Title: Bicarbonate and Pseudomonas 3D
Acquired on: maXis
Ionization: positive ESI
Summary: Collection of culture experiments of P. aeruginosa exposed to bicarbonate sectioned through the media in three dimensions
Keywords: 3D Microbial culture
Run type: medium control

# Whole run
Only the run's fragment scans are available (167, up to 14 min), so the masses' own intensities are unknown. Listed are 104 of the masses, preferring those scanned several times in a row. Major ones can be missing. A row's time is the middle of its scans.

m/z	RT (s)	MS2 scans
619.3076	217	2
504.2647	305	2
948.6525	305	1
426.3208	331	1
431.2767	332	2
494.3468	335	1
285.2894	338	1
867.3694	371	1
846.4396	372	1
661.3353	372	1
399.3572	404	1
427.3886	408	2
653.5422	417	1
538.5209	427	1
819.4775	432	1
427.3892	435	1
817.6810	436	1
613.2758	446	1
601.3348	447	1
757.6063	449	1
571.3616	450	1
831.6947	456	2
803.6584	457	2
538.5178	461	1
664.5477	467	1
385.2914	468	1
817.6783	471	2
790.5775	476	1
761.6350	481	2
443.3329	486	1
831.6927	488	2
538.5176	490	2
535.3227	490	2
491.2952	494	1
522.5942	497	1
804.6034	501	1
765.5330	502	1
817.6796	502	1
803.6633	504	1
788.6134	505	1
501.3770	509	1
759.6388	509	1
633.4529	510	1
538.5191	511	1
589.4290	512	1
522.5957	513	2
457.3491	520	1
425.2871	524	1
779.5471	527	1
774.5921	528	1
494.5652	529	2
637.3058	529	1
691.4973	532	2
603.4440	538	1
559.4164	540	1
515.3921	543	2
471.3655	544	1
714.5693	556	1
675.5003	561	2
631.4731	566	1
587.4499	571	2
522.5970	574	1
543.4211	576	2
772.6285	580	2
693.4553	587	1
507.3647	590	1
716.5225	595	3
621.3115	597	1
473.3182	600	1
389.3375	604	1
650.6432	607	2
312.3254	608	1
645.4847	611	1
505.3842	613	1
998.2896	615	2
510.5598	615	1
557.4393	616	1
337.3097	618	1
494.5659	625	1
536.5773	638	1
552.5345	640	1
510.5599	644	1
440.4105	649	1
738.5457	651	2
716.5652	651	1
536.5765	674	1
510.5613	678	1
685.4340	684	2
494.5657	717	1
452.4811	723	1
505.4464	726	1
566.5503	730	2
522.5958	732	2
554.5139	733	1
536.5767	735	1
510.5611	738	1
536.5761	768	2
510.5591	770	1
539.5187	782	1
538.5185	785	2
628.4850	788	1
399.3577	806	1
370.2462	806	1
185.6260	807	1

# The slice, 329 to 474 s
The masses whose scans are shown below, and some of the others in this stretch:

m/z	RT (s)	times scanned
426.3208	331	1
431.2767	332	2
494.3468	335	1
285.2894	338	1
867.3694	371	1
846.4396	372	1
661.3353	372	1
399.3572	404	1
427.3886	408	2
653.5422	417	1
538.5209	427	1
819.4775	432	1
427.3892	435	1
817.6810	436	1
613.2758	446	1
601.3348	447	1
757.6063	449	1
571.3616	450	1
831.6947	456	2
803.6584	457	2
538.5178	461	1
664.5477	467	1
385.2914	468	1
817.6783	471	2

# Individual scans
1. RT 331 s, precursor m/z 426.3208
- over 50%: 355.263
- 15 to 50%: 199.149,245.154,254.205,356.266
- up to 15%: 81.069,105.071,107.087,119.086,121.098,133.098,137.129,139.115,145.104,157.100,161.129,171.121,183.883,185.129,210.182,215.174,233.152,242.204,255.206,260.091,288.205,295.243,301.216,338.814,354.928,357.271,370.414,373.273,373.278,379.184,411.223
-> Tentatively cholic acid, CC(CCC(=O)O)C1CCC2C3C(O)CC4CC(O)CCC4(C)C3CC(O)C12C or a related isomer (C24H40O5, [M+NH4]+). (p = 0.55). Class: Steroids and steroid derivatives.
Possible structures for C24H40O5 [M+NH4]+ (probability):
- cholic acid, CC(CCC(=O)O)C1CCC2C3C(O)CC4CC(O)CCC4(C)C3CC(O)C12C (0.10)
- 1beta,3alpha,7alpha-Trihydroxy-5beta-cholan-24-oic Acid, CC(CCC(=O)O)C1CCC2C3C(O)CC4CC(O)CC(O)C4(C)C3CCC12C (0.07)
- CC(CCC(=O)O)C1CC(O)C2C3CCC4CC(O)CCC4(C)C3C(O)CC12C (0.05)
- 3a,7a,14a-(OH)3-5b-cholanic acid, CC(CCC(=O)O)C1CCC2(O)C3C(O)CC4CC(O)CCC4(C)C3CCC12C (0.04)
- none of these (0.74)
Fragment ions:
- 373.273 = C24H37O3+ (loss of 2 H2O + NH3)
- 355.263 = C24H35O2+
- 295.243 = C22H31+
- 233.152 = C15H21O2+
- 199.149 = C15H19+
- 157.100 = C12H13+
- 119.086 = C9H11+
- 107.087 = C8H11+
- 105.071 = C8H9+
- 81.069 = C6H9+

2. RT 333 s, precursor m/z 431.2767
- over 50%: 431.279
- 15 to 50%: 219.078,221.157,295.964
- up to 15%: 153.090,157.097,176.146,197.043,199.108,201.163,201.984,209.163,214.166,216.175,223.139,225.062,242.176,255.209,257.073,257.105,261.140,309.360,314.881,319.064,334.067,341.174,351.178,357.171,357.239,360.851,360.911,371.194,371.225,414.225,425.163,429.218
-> Elutes with scan 1, and the two masses fit one molecule, C24H40O5, as [M+NH4]+ there and [M+Na]+ here. So this ion is probably C24H40NaO5+.

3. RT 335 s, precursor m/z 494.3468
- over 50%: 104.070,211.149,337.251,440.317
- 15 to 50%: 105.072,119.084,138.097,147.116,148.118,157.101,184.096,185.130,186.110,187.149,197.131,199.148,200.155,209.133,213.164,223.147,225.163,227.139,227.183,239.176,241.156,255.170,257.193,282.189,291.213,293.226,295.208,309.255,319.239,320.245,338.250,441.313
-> C28H48NO6+; most likely C28H47NO6 as [M+H]+. No structure assigned. Much of the strong signal is not assigned to this ion.

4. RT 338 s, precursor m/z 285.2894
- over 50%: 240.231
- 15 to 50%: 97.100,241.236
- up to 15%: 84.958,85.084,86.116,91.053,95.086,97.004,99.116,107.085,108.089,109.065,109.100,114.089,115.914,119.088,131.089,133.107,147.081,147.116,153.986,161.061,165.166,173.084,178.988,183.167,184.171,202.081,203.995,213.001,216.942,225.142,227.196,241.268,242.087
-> Tentative composition C17H37N2O+. (p = 0.58).
Possible structures for C17H36N2O [M+H]+ (probability):
- N-[2-(dimethylamino)ethyl]tridecanamide, CCCCCCCCCCCCC(=O)NCCN(C)C (0.05)
- N-[3-(Dimethylamino)propyl]dodecanamide, CCCCCCCCCCCC(=O)NCCCN(C)C (0.05)
- none of these (0.90)
Fragment ions:
- 240.231 = C15H30NO+ (loss of C2H7N)
- 147.116 = C11H15+
- 109.100 = C8H13+
- 109.065 = C7H9O+
- 107.085 = C8H11+
- 99.116 = C7H15+
- 97.100 = C7H13+
- 95.086 = C7H11+
- 91.053 = C7H7+

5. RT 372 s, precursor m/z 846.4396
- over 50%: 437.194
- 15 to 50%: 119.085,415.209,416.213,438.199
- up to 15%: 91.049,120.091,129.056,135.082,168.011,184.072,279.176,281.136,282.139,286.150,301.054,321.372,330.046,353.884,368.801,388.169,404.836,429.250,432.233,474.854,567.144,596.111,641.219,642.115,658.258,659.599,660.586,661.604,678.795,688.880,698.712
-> Tentative composition C48H64NO12+. Another ion of the same compound would help confirm this. (p = 0.75).
Fragment ions:
- 658.258 = C37H40NO10+
- 567.144 = C29H27O12+
- 437.194 = C26H29O6+
- 432.233 = C31H30NO+
- 416.213 = C16H34NO11+
- 415.209 = C24H31O6+
- 388.169 = C28H22NO+
- 330.046 = C12H12NO10+
- 301.054 = C12H13O9+
- 286.150 = C10H24NO8+
- 281.136 = C15H21O5+
- 279.176 = C20H23O+
- 129.056 = C6H9O3+
- 119.085 = C9H11+

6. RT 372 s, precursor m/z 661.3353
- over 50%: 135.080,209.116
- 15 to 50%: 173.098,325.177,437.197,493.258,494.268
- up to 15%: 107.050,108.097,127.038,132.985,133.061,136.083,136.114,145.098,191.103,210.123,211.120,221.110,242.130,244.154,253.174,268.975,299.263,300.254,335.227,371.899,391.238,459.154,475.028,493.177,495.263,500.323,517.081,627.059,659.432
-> C39H49O9+; most likely C39H48O9 as [M+H]+. No structure assigned. (p = 0.75). Class: Benzene and substituted derivatives.
Possible structures for C39H48O9 [M+H]+ (probability):
- CC(C)(c1ccc(OCC(O)CO)cc1)c1ccc(OCC(O)COc2ccc(C(C)(C)c3ccc(OCC(O)CO)cc3)cc2)cc1 (0.48)
- COC(O)COc1ccc(C(C)(C)c2ccc(OCC(O)COc3ccc(C(C)(C)c4ccc(OCC(O)OC)cc4)cc3)cc2)cc1 (0.06)
- none of these (0.46)
Fragment ions:
- 494.268 = C30H38O6+•
- 493.258 = C30H37O6+
- 437.197 = C26H29O6+
- 325.177 = C21H25O3+
- 210.123 = C12H18O3+•
- 209.116 = C12H17O3+
- 135.080 = C9H11O+
- 127.038 = C6H7O3+
- 107.050 = C7H7O+

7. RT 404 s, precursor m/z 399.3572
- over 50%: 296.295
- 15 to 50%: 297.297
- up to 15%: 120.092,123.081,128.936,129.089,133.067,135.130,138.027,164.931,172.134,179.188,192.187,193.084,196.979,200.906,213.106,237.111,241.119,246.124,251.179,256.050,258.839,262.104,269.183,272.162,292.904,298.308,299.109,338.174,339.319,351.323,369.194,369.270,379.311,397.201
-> Tentative composition C23H47N2O3+. Much of the strong signal is not assigned to this ion.

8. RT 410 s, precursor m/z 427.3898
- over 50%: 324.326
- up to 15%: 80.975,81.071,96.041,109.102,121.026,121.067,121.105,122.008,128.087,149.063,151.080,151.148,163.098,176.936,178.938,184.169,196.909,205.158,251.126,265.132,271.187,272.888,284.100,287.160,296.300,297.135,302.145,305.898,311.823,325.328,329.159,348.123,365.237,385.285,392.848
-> Tentative composition C25H51N2O3+. Much of the strong signal is not assigned to this ion.

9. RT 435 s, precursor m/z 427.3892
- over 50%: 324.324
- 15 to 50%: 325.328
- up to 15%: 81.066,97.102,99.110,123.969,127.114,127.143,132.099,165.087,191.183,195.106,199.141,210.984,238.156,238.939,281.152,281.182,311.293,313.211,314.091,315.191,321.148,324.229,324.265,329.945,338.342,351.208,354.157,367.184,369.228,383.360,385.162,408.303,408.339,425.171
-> Tentative composition C25H51N2O3+. (p = 0.65).
Possible structures for C25H50N2O3 [M+H]+ (probability):
- carboxymethyl-dimethyl-[3-(octadecanoylamino)propyl]azanium, CCCCCCCCCCCCCCCCCC(=O)NCCC[N+](C)(C)CC(=O)[O-] (0.44)
- CC(C)CCCCCCCCCCCCCCC(=O)NCCC[N+](C)(C)CC(=O)[O-] (0.04)
- none of these (0.52)
Fragment ions:
- 383.360 = C23H47N2O2+ (loss of C2H4O)
- 338.342 = C22H44NO+ (loss of C3H7NO2)
- 324.324 = C21H42NO+
- 311.293 = C20H39O2+
- 97.102 = C7H13+

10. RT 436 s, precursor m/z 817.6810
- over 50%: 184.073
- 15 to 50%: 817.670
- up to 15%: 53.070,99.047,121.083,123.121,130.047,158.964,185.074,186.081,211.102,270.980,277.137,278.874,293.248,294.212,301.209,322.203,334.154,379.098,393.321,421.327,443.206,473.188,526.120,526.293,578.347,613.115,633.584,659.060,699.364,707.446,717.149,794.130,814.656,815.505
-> Tentatively the lipid PC O-38:2 (C46H90NO7P, [M+NH4]+). (p = 0.58).
Fragment ions:
- 817.670 = C46H94N2O7P+ precursor
- 293.248 = C19H33O2+
- 184.073 = C5H15NO4P+

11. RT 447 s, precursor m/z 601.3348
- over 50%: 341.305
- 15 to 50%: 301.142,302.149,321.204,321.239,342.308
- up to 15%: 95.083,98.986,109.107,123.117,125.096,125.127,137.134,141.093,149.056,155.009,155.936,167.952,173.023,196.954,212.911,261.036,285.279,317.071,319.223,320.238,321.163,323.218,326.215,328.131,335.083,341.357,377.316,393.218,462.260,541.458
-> Tentatively the lipid LPI 18:0 (C27H53O12P, [M+H]+). (p = 0.58).
Fragment ions:
- 377.316 = C21H46O3P+
- 341.305 = C21H41O3+
- 321.204 = C19H29O4+
- 285.279 = C18H37O2+
- 261.036 = C6H14O9P+
- 155.009 = C3H8O5P+
- 125.096 = C8H13O+
- 123.117 = C9H15+

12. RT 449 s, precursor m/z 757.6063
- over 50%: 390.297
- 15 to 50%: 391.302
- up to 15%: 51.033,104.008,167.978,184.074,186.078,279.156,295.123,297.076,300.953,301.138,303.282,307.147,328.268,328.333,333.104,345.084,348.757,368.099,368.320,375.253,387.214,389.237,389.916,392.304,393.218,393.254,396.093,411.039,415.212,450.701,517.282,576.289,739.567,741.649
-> Tentative composition C44H82N2NaO6+. Another ion of the same compound would help confirm this. (p = 0.61).
Fragment ions:
- 375.253 = C23H35O4+

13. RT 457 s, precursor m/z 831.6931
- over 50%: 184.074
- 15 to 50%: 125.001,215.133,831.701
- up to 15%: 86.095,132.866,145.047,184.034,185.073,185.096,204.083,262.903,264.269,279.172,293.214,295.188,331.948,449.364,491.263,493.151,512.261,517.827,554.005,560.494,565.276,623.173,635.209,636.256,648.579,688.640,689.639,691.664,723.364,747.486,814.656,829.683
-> Tentative composition C47H96N2O7P+.

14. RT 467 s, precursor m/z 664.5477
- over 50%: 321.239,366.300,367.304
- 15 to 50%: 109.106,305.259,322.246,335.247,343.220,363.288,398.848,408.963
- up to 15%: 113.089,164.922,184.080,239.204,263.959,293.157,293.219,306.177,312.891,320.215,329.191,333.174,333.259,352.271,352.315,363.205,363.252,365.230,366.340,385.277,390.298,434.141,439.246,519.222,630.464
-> Tentative composition C40H74NO6+. A better scan would help confirm this. Much of the strong signal is not assigned to this ion.

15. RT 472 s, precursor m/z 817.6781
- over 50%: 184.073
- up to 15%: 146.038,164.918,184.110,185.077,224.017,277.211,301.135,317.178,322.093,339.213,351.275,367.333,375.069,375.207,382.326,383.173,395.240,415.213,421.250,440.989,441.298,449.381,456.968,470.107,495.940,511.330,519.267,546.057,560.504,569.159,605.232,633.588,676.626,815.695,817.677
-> Tentatively the lipid PC O-38:2 (C46H90NO7P, [M+NH4]+). (p = 0.63).
Fragment ions:
- 817.677 = C46H94N2O7P+ precursor
- 676.626 = C43H82NO4+
- 633.588 = C40H77N2O3+
- 277.211 = C13H29N2O4+
- 184.073 = C5H15NO4P+

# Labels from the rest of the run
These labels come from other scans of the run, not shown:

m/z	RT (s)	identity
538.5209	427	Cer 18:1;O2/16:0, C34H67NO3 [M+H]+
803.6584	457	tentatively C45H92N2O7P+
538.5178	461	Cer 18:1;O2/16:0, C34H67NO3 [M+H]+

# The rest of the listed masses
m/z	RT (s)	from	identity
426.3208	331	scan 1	tentatively cholic acid or an isomer, C24H40O5 [M+NH4]+
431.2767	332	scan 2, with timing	probably [M+Na]+ of the molecule that gives 426.3208 (tentatively cholic acid or an isomer)
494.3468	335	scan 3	probably C28H47NO6 [M+H]+ (the spectrum may be mixed)
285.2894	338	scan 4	tentatively C17H37N2O+
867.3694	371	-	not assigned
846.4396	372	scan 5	tentatively C48H64NO12+
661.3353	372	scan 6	probably C39H48O9 [M+H]+
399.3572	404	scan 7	tentatively C23H47N2O3+ (the spectrum may be mixed)
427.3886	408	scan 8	tentatively C25H51N2O3+ (the spectrum may be mixed)
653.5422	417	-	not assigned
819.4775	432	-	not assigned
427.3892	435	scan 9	tentatively C25H51N2O3+
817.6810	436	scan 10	tentatively PC O-38:2, C46H90NO7P [M+NH4]+
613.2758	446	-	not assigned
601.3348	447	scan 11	tentatively LPI 18:0, C27H53O12P [M+H]+
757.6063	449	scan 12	tentatively C44H82N2NaO6+
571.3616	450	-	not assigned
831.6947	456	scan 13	tentatively C47H96N2O7P+
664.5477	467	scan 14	tentatively C40H74NO6+ (the spectrum may be mixed)
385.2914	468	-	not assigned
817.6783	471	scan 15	tentatively PC O-38:2, C46H90NO7P [M+NH4]+

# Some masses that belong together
- At 331 s, 2 masses probably come from one molecule, tentatively cholic acid or an isomer (C24H40O5): 426.3208 [M+NH4]+ and 431.2767 [M+Na]+.